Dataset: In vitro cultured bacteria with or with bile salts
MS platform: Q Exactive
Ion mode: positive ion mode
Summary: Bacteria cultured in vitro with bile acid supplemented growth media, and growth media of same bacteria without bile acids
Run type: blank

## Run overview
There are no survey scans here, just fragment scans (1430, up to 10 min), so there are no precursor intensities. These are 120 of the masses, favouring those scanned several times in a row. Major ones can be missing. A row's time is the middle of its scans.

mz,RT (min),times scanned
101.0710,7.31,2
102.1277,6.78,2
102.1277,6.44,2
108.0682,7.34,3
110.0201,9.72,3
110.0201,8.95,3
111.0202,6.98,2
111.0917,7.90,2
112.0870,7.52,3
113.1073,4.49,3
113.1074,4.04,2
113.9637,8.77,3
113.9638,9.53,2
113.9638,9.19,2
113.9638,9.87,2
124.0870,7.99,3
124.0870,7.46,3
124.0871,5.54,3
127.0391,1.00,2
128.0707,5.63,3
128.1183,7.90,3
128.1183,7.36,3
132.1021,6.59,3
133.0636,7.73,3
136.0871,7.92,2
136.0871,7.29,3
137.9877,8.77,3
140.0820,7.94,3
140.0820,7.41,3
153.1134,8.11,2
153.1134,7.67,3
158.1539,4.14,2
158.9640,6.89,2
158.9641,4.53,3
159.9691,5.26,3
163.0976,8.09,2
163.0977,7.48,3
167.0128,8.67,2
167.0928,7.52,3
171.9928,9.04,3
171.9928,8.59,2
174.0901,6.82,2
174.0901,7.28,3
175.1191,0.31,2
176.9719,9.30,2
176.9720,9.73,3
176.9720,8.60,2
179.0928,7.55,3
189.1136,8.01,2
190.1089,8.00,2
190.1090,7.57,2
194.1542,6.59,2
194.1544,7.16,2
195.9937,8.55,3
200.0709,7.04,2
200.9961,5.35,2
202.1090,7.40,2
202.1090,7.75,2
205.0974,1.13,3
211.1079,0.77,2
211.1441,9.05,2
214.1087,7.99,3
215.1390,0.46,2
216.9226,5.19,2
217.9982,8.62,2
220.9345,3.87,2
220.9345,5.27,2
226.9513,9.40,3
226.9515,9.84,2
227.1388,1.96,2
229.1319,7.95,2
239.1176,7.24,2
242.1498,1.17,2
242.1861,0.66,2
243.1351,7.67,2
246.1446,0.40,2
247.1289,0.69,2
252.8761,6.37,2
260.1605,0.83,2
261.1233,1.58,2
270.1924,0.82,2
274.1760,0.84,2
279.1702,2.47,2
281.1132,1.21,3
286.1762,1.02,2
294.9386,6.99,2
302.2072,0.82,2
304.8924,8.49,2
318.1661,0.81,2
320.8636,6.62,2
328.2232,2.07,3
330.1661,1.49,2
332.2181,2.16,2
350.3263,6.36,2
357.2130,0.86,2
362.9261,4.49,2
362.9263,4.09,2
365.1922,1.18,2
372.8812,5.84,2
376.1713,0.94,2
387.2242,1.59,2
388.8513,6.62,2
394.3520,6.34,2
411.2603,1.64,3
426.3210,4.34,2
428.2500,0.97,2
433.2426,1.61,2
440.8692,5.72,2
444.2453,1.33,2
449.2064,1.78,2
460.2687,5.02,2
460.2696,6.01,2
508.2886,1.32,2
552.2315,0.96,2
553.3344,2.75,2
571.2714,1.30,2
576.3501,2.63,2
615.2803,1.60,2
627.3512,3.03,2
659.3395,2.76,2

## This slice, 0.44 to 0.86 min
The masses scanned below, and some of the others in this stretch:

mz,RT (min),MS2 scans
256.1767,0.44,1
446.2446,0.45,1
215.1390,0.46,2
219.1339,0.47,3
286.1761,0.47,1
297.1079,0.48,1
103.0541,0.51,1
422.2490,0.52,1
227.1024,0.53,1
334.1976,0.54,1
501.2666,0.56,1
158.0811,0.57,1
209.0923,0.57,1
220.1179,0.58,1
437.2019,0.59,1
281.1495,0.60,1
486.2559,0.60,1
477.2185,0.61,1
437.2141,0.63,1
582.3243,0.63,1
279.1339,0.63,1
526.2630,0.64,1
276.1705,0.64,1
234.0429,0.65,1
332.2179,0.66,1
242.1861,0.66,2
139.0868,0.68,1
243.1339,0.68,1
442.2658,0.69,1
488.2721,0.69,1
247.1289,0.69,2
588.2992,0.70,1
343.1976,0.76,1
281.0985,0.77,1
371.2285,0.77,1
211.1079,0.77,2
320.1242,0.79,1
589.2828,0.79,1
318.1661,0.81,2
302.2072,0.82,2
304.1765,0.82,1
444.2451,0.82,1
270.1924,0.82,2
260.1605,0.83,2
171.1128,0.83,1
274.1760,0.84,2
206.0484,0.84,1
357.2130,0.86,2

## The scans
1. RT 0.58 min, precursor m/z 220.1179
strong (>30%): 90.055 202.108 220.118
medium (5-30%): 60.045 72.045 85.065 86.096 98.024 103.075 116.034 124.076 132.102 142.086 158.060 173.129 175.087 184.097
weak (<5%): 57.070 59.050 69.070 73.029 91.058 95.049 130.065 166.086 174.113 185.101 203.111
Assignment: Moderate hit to pantothenic acid, CC(C)(CO)C(O)C(=O)NCCC(=O)O; C9H17NO5 as [M+H]+. The formula is firmer than the structure.
Fragment ions: 220.118 = C9H18NO5+ (precursor); 202.108 = C9H16NO4+ (loss of H2O); 184.097 = C9H14NO3+ (loss of 2 H2O); 174.113 = C8H16NO3+ (loss of CH2O2); 166.086 = C9H12NO2+ (loss of 3 H2O); 142.086 = C7H12NO2+ (loss of C2H6O3); 124.076 = C7H10NO+; 116.034 = C4H6NO3+; 103.075 = C5H11O2+; 98.024 = C4H4NO2+; 95.049 = C6H7O+; 90.055 = C3H8NO2+; 86.096 = C5H12N+; 85.065 = C5H9O+; 73.029 = C3H5O2+; 72.045 = C3H6NO+; 69.070 = C5H9+; 59.050 = C3H7O+; 57.070 = C4H9+

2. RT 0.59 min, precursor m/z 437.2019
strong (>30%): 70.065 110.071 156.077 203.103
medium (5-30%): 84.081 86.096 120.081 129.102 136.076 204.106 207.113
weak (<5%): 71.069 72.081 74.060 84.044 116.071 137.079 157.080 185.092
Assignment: C20H29N4O7+; most likely C20H28N4O7 as [M+H]+. No structure assigned. Class: Polypeptides.
Possible structures for C20H28N4O7 [M+H]+ (probability): CC(N)C(=O)NC(Cc1ccc(O)cc1)C(=O)N1CCCC1C(=O)NC(CO)C(=O)O (in silico), p=0.10; something else, p=0.90
Fragment ions: 207.113 = C11H15N2O2+; 203.103 = C8H15N2O4+; 156.077 = C6H10N3O2+; 136.076 = C8H10NO+; 129.102 = C6H13N2O+; 120.081 = C8H10N+; 110.071 = C5H8N3+; 86.096 = C5H12N+; 84.081 = C5H10N+; 72.081 = C4H10N+; 70.065 = C4H8N+

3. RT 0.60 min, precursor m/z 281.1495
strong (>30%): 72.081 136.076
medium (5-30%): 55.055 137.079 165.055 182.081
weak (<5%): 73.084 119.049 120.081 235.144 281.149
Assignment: C14H20N2O4, seen as [M+H]+. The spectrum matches Val-Tyr, CC(C)C(N)C(=O)NC(Cc1ccc(O)cc1)C(=O)O (MSI level 2). Compound class: Organic acids and derivatives > Carboxylic acids and derivatives.
Fragment ions: 281.149 = C14H21N2O4+ (precursor); 235.144 = C13H19N2O2+ (loss of CH2O2); 182.081 = C9H12NO3+ from *NC(Cc1ccc(O)cc1)C(=O)O; 165.055 = C9H9O3+ from *C(Cc1ccc(O)cc1)C(=O)O; 136.076 = C8H10NO+ tyrosine immonium; 119.049 = C8H7O+; 72.081 = C4H10N+ valine immonium; 55.055 = C4H7+

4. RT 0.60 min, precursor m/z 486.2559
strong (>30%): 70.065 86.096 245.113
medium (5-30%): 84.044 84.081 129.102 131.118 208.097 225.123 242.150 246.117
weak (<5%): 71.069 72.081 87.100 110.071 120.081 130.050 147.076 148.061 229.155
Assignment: Composition C21H36N5O8+; not identified further.
Fragment ions: 245.113 = C10H17N2O5+; 242.150 = C11H20N3O3+; 225.123 = C11H17N2O3+; 208.097 = C11H14NO3+; 131.118 = C6H15N2O+; 130.050 = C5H8NO3+; 129.102 = C6H13N2O+; 86.096 = C5H12N+; 84.081 = C5H10N+; 84.044 = C4H6NO+; 70.065 = C4H8N+

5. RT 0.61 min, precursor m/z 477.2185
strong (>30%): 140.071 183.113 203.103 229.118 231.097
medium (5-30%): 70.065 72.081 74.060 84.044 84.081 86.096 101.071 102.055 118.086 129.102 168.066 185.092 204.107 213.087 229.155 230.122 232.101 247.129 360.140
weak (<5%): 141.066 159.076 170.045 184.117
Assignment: C19H33N4O10+; most likely C19H32N4O10 as [M+H]+. No structure assigned. Class: Polypeptides.
Possible structures for C19H32N4O10 [M+H]+ (probability): CC(C)C(NC(=O)C(CCC(=O)O)NC(=O)C(CCC(=O)O)NC(=O)C(N)C(C)O)C(=O)O (in silico), p=0.16; something else, p=0.84
Fragment ions: 360.140 = C14H22N3O8+; 247.129 = C10H19N2O5+; 231.097 = C9H15N2O5+; 229.155 = C11H21N2O3+; 229.118 = C10H17N2O4+; 213.087 = C9H13N2O4+; 203.103 = C8H15N2O4+; 185.092 = C8H13N2O3+; 183.113 = C9H15N2O2+; 170.045 = C7H8NO4+; 168.066 = C8H10NO3+; 159.076 = C6H11N2O3+; 141.066 = C6H9N2O2+; 140.071 = C7H10NO2+; 129.102 = C6H13N2O+; 118.086 = C5H12NO2+; 102.055 = C4H8NO2+; 101.071 = C4H9N2O+; 86.096 = C5H12N+; 84.081 = C5H10N+; 84.044 = C4H6NO+; 74.060 = C3H8NO+; 72.081 = C4H10N+; 70.065 = C4H8N+

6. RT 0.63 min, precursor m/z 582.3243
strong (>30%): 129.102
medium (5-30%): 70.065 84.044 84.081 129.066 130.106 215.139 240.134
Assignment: Composition C26H44N7O8+; not identified further.
Fragment ions: 240.134 = C11H18N3O3+; 215.139 = C10H19N2O3+; 129.102 = C6H13N2O+; 129.066 = C5H9N2O2+; 84.081 = C5H10N+; 84.044 = C4H6NO+; 70.065 = C4H8N+

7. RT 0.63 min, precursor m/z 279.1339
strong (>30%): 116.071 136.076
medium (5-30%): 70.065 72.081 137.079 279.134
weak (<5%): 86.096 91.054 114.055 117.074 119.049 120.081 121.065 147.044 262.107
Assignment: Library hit: tyrosyl-proline; C14H18N2O4; [M+H]+; NC(Cc1ccc(O)cc1)C(=O)N1CCCC1C(=O)O.
Fragment ions: 279.134 = C14H19N2O4+ (precursor); 262.107 = C14H16NO4+ (loss of NH3); 147.044 = C9H7O2+; 136.076 = C8H10NO+ tyrosine immonium; 121.065 = C8H9O+; 120.081 = C8H10N+ phenylalanine immonium; 119.049 = C8H7O+; 116.071 = C5H10NO2+ from *N1CCCC1C(=O)O; 114.055 = C5H8NO2+ from *N1CCCC1C(=O)O; 91.054 = C7H7+ benzyl/tropylium; 86.096 = C5H12N+; 72.081 = C4H10N+; 70.065 = C4H8N+ pyrrolinium (proline/pyrrolidine immonium)

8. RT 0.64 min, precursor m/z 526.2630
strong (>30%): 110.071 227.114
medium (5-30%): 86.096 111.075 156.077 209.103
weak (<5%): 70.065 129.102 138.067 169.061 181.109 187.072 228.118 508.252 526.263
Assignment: C22H36N7O8+; most likely C22H35N7O8 as [M+H]+. No structure assigned.
Possible structures for C22H35N7O8 [M+H]+ (probability): CCC(C)C(NC(=O)CNC(=O)C(N)CCC(=O)O)C(=O)NC(Cc1cnc[nH]1)C(=O)NC(C)C(=O)O (in silico), p=0.14; CC(C)CC(NC(=O)CNC(=O)C(N)CCC(=O)O)C(=O)NC(Cc1cnc[nH]1)C(=O)NC(C)C(=O)O, p=0.08; something else, p=0.78
Fragment ions: 526.263 = C22H36N7O8+ (precursor); 227.114 = C9H15N4O3+; 209.103 = C9H13N4O2+; 156.077 = C6H10N3O2+; 110.071 = C5H8N3+; 86.096 = C5H12N+; 70.065 = C4H8N+

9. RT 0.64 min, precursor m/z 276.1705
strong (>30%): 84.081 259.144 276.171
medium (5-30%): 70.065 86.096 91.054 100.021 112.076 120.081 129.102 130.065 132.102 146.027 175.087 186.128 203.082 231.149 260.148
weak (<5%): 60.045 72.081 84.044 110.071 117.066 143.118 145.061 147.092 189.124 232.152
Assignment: Composition C15H22N3O2+; not identified further. Class: Carboxylic acids and derivatives.
Possible structures for C15H21N3O2 [M+H]+ (probability): 3-(4-aminobutyl)-6-benzylpiperazine-2,5-dione, NCCCCC1NC(=O)C(Cc2ccccc2)NC1=O, p=0.41; something else, p=0.59
Fragment ions: 276.171 = C15H22N3O2+ (precursor); 259.144 = C15H19N2O2+ (loss of NH3); 231.149 = C14H19N2O+ (loss of CH3NO); 203.082 = C11H11N2O2+ (loss of C4H11N); 186.128 = C13H16N+ (loss of C2H6N2O2); 175.087 = C10H11N2O+; 132.102 = C6H14NO2+; 130.065 = C9H8N+; 129.102 = C6H13N2O+; 120.081 = C8H10N+; 112.076 = C6H10NO+; 110.071 = C5H8N3+; 91.054 = C7H7+; 86.096 = C5H12N+; 84.081 = C5H10N+; 70.065 = C4H8N+

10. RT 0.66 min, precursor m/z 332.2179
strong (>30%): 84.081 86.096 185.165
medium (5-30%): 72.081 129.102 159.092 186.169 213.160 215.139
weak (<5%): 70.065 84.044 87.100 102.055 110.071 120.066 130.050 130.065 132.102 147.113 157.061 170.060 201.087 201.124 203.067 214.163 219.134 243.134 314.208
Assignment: C15H30N3O5+; most likely C15H29N3O5 as [M+H]+. No structure assigned.
Possible structures for C15H29N3O5 [M+H]+ (probability): Leu-Val-Thr, CC(C)CC(N)C(=O)NC(C(=O)NC(C(=O)O)C(C)O)C(C)C, p=0.09; Ile-Val-Thr, CCC(C)C(N)C(=O)NC(C(=O)NC(C(=O)O)C(C)O)C(C)C, p=0.03; something else, p=0.88
Fragment ions: 243.134 = C11H19N2O4+ (loss of C4H11NO); 219.134 = C9H19N2O4+; 215.139 = C10H19N2O3+; 213.160 = C11H21N2O2+; 185.165 = C10H21N2O+; 159.092 = C10H11N2+; 130.065 = C9H8N+; 129.102 = C6H13N2O+; 86.096 = C5H12N+; 84.081 = C5H10N+; 72.081 = C4H10N+

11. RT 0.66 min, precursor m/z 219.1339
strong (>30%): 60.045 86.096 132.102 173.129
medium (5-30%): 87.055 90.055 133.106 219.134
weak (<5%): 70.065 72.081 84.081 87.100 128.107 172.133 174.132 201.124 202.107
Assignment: Putatively Serylleucine (C9H18N2O4, [M+H]+): CC(C)CC(NC(=O)C(N)CO)C(=O)O A positional isomer or stereoisomer could give the same spectrum.
Fragment ions: 219.134 = C9H19N2O4+ (precursor); 202.107 = C9H16NO4+ (loss of NH3); 201.124 = C9H17N2O3+ (loss of H2O); 173.129 = C8H17N2O2+ (loss of CH2O2); 132.102 = C6H14NO2+ (loss of C3H5NO2); 128.107 = C7H14NO+ (loss of C2H5NO3); 90.055 = C3H8NO2+; 87.055 = C3H7N2O+; 86.096 = C5H12N+; 72.081 = C4H10N+; 70.065 = C4H8N+; 60.045 = C2H6NO+

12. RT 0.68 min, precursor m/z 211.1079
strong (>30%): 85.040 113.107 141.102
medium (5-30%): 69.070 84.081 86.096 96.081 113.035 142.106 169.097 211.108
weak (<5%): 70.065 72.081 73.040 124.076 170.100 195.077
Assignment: Composition C10H15N2O3+; not identified further.
Possible structures for C10H14N2O3 [M+H]+ (probability): 1-acetyl-3-(2-methylpropylidene)piperazine-2,5-dione, CC(=O)N1CC(=O)NC(=CC(C)C)C1=O, p=0.16; something else, p=0.84
Fragment ions: 211.108 = C10H15N2O3+ (precursor); 169.097 = C8H13N2O2+ (loss of C2H2O); 141.102 = C7H13N2O+ (loss of C3H2O2); 113.107 = C6H13N2+ (loss of C4H2O3); 113.035 = C4H5N2O2+ (loss of C6H10O); 96.081 = C6H10N+; 86.096 = C5H12N+; 85.040 = C3H5N2O+; 84.081 = C5H10N+; 72.081 = C4H10N+; 69.070 = C5H9+

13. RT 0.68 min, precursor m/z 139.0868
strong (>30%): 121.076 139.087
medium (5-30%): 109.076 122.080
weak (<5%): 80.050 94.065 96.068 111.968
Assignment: C7H11N2O+; most likely C7H10N2O as [M+H]+. No structure assigned.
Possible structures for C7H10N2O [M+H]+ (probability): 3-(2-methyl-1H-imidazol-5-yl)prop-2-en-1-ol, Cc1ncc(C=CCO)[nH]1, p=0.08; 3-(5-methyl-1H-imidazol-4-yl)prop-2-en-1-ol, Cc1[nH]cnc1C=CCO, p=0.07; something else, p=0.85
Fragment ions: 139.087 = C7H11N2O+ (precursor); 121.076 = C7H9N2+ (loss of H2O); 109.076 = C6H9N2+ (loss of CH2O)

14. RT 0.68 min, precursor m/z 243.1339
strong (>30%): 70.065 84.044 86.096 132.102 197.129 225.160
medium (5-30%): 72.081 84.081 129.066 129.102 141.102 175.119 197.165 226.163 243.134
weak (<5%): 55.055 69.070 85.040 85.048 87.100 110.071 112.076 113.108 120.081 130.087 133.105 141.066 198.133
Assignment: Composition C11H19N2O4+; not identified further. Class: Carboxylic acids and derivatives.
Fragment ions: 243.134 = C11H19N2O4+ (precursor); 197.129 = C10H17N2O2+ (loss of CH2O2); 141.102 = C7H13N2O+; 141.066 = C6H9N2O2+; 132.102 = C6H14NO2+; 129.102 = C6H13N2O+; 129.066 = C5H9N2O2+; 86.096 = C5H12N+; 84.081 = C5H10N+; 84.044 = C4H6NO+; 72.081 = C4H10N+; 70.065 = C4H8N+

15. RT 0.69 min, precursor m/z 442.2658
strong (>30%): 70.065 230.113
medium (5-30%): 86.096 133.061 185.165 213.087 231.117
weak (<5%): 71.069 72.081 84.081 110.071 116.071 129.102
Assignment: C20H36N5O6+; most likely C20H35N5O6 as [M+H]+. No structure assigned.
Possible structures for C20H35N5O6 [M+H]+ (probability): CC(C)CC(N)C(=O)NC(C(=O)N1CCCC1C(=O)NC(CC(N)=O)C(=O)O)C(C)C (in silico), p=0.07; CCC(C)C(N)C(=O)NC(C(=O)N1CCCC1C(=O)NC(CC(N)=O)C(=O)O)C(C)C (in silico), p=0.04; something else, p=0.89
Fragment ions: 230.113 = C9H16N3O4+; 213.087 = C9H13N2O4+; 185.165 = C10H21N2O+; 133.061 = C4H9N2O3+; 86.096 = C5H12N+; 72.081 = C4H10N+; 70.065 = C4H8N+

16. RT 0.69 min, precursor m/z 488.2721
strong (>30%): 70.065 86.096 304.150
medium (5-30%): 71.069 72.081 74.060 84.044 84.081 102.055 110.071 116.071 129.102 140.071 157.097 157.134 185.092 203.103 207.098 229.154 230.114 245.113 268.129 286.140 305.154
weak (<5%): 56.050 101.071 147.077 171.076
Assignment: C21H38N5O8+; most likely C21H37N5O8 as [M+H]+. No structure assigned. Class: Polypeptides.
Possible structures for C21H37N5O8 [M+H]+ (probability): CC(C)CC(N)C(=O)NC(C)C(=O)N1CCCC1C(=O)NC(CO)C(=O)NC(C(=O)O)C(C)O, p=0.07; CC(C)CC(NC(=O)C(C)N)C(=O)N1CCCC1C(=O)NC(CO)C(=O)NC(C(=O)O)C(C)O (in silico), p=0.03; something else, p=0.90
Fragment ions: 304.150 = C12H22N3O6+; 286.140 = C12H20N3O5+; 268.129 = C12H18N3O4+; 245.113 = C10H17N2O5+; 230.114 = C9H16N3O4+; 229.154 = C11H21N2O3+; 207.098 = C7H15N2O5+; 203.103 = C8H15N2O4+; 185.092 = C8H13N2O3+; 171.076 = C7H11N2O3+; 157.134 = C8H17N2O+; 157.097 = C7H13N2O2+; 140.071 = C7H10NO2+; 129.102 = C6H13N2O+; 116.071 = C5H10NO2+; 110.071 = C5H8N3+; 102.055 = C4H8NO2+; 101.071 = C4H9N2O+; 86.096 = C5H12N+; 84.081 = C5H10N+; 84.044 = C4H6NO+; 74.060 = C3H8NO+; 72.081 = C4H10N+; 70.065 = C4H8N+

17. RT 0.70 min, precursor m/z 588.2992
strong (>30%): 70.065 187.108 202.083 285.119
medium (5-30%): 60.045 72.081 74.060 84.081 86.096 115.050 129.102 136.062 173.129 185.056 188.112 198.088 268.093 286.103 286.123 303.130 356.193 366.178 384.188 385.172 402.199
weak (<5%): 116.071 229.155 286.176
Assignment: C24H42N7O10+; most likely C24H41N7O10 as [M+H]+. No structure assigned. Class: Carboxylic acids and derivatives.
Fragment ions: 402.199 = C16H28N5O7+; 385.172 = C16H25N4O7+; 366.178 = C16H24N5O5+; 356.193 = C15H26N5O5+; 286.103 = C11H16N3O6+; 285.119 = C11H17N4O5+; 268.093 = C11H14N3O5+; 229.155 = C11H21N2O3+; 202.083 = C7H12N3O4+; 198.088 = C8H12N3O3+; 187.108 = C8H15N2O3+; 185.056 = C7H9N2O4+; 173.129 = C8H17N2O2+; 136.062 = C5H6N5+; 129.102 = C6H13N2O+; 116.071 = C5H10NO2+; 115.050 = C4H7N2O2+; 86.096 = C5H12N+; 84.081 = C5H10N+; 74.060 = C3H8NO+; 72.081 = C4H10N+; 70.065 = C4H8N+; 60.045 = C2H6NO+

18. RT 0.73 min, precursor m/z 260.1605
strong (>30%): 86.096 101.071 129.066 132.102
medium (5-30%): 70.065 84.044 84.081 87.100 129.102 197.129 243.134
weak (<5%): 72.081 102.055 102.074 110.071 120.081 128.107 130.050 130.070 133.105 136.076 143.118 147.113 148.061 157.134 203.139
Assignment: C11H22N3O4+; most likely C11H21N3O4 as [M+H]+. No structure assigned. Class: Carboxylic acids and derivatives.
Fragment ions: 243.134 = C11H19N2O4+ (loss of NH3); 203.139 = C9H19N2O3+ (loss of C2H3NO); 197.129 = C10H17N2O2+ (loss of CH5NO2); 148.061 = C5H10NO4+; 132.102 = C6H14NO2+; 129.102 = C6H13N2O+; 129.066 = C5H9N2O2+; 110.071 = C5H8N3+; 101.071 = C4H9N2O+; 86.096 = C5H12N+; 84.081 = C5H10N+; 84.044 = C4H6NO+; 72.081 = C4H10N+; 70.065 = C4H8N+

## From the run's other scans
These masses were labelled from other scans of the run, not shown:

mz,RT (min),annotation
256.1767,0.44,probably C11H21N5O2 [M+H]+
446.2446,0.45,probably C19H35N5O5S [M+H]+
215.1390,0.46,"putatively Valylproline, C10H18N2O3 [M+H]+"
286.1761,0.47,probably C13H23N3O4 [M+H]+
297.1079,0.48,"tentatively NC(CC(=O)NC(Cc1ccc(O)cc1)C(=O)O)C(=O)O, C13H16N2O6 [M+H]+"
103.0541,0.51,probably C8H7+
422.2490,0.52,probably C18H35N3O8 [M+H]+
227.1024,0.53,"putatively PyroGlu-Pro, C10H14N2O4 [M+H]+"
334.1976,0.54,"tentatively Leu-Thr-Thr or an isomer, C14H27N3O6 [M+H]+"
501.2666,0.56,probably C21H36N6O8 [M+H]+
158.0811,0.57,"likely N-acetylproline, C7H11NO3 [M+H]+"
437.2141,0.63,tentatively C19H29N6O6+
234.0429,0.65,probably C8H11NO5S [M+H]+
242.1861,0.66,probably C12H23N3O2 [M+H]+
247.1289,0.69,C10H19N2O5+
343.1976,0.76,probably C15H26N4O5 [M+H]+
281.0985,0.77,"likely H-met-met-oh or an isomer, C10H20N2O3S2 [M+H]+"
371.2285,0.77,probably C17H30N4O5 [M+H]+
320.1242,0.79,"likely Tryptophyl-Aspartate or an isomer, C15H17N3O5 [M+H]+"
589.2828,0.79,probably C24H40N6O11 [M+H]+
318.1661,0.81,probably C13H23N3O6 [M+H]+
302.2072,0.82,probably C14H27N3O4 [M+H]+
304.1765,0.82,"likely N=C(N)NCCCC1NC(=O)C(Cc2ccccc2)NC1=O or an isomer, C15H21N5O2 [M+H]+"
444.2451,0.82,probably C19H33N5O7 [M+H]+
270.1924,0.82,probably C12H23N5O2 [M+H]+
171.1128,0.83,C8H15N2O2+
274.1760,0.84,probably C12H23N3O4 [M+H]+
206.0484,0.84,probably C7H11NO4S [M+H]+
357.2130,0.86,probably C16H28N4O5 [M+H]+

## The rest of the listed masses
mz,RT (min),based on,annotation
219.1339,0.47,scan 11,"putatively Serylleucine or an isomer, C9H18N2O4 [M+H]+"
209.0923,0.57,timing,probably [M+H-H2O]+ of the molecule that gives 227.1024 (putatively PyroGlu-Pro)
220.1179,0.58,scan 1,"tentatively pantothenic acid or an isomer, C9H17NO5 [M+H]+"
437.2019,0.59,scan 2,probably C20H28N4O7 [M+H]+
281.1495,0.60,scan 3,"putatively Val-Tyr, C14H20N2O4 [M+H]+"
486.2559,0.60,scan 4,C21H36N5O8+
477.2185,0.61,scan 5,probably C19H32N4O10 [M+H]+
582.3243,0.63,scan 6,C26H44N7O8+
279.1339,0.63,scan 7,"putatively tyrosyl-proline, C14H18N2O4 [M+H]+"
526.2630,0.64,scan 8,probably C22H35N7O8 [M+H]+
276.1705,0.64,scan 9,C15H22N3O2+
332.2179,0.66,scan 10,probably C15H29N3O5 [M+H]+
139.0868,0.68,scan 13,probably C7H10N2O [M+H]+
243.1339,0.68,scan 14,C11H19N2O4+
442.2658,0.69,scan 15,probably C20H35N5O6 [M+H]+
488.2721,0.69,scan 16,probably C21H37N5O8 [M+H]+
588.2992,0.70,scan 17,probably C24H41N7O10 [M+H]+
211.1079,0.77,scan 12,C10H15N2O3+
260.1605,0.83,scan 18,probably C11H21N3O4 [M+H]+

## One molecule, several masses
- At 0.53 min, 2 masses probably come from one molecule, putatively PyroGlu-Pro (C10H14N2O4): 227.1024 [M+H]+ and 209.0923 [M+H-H2O]+.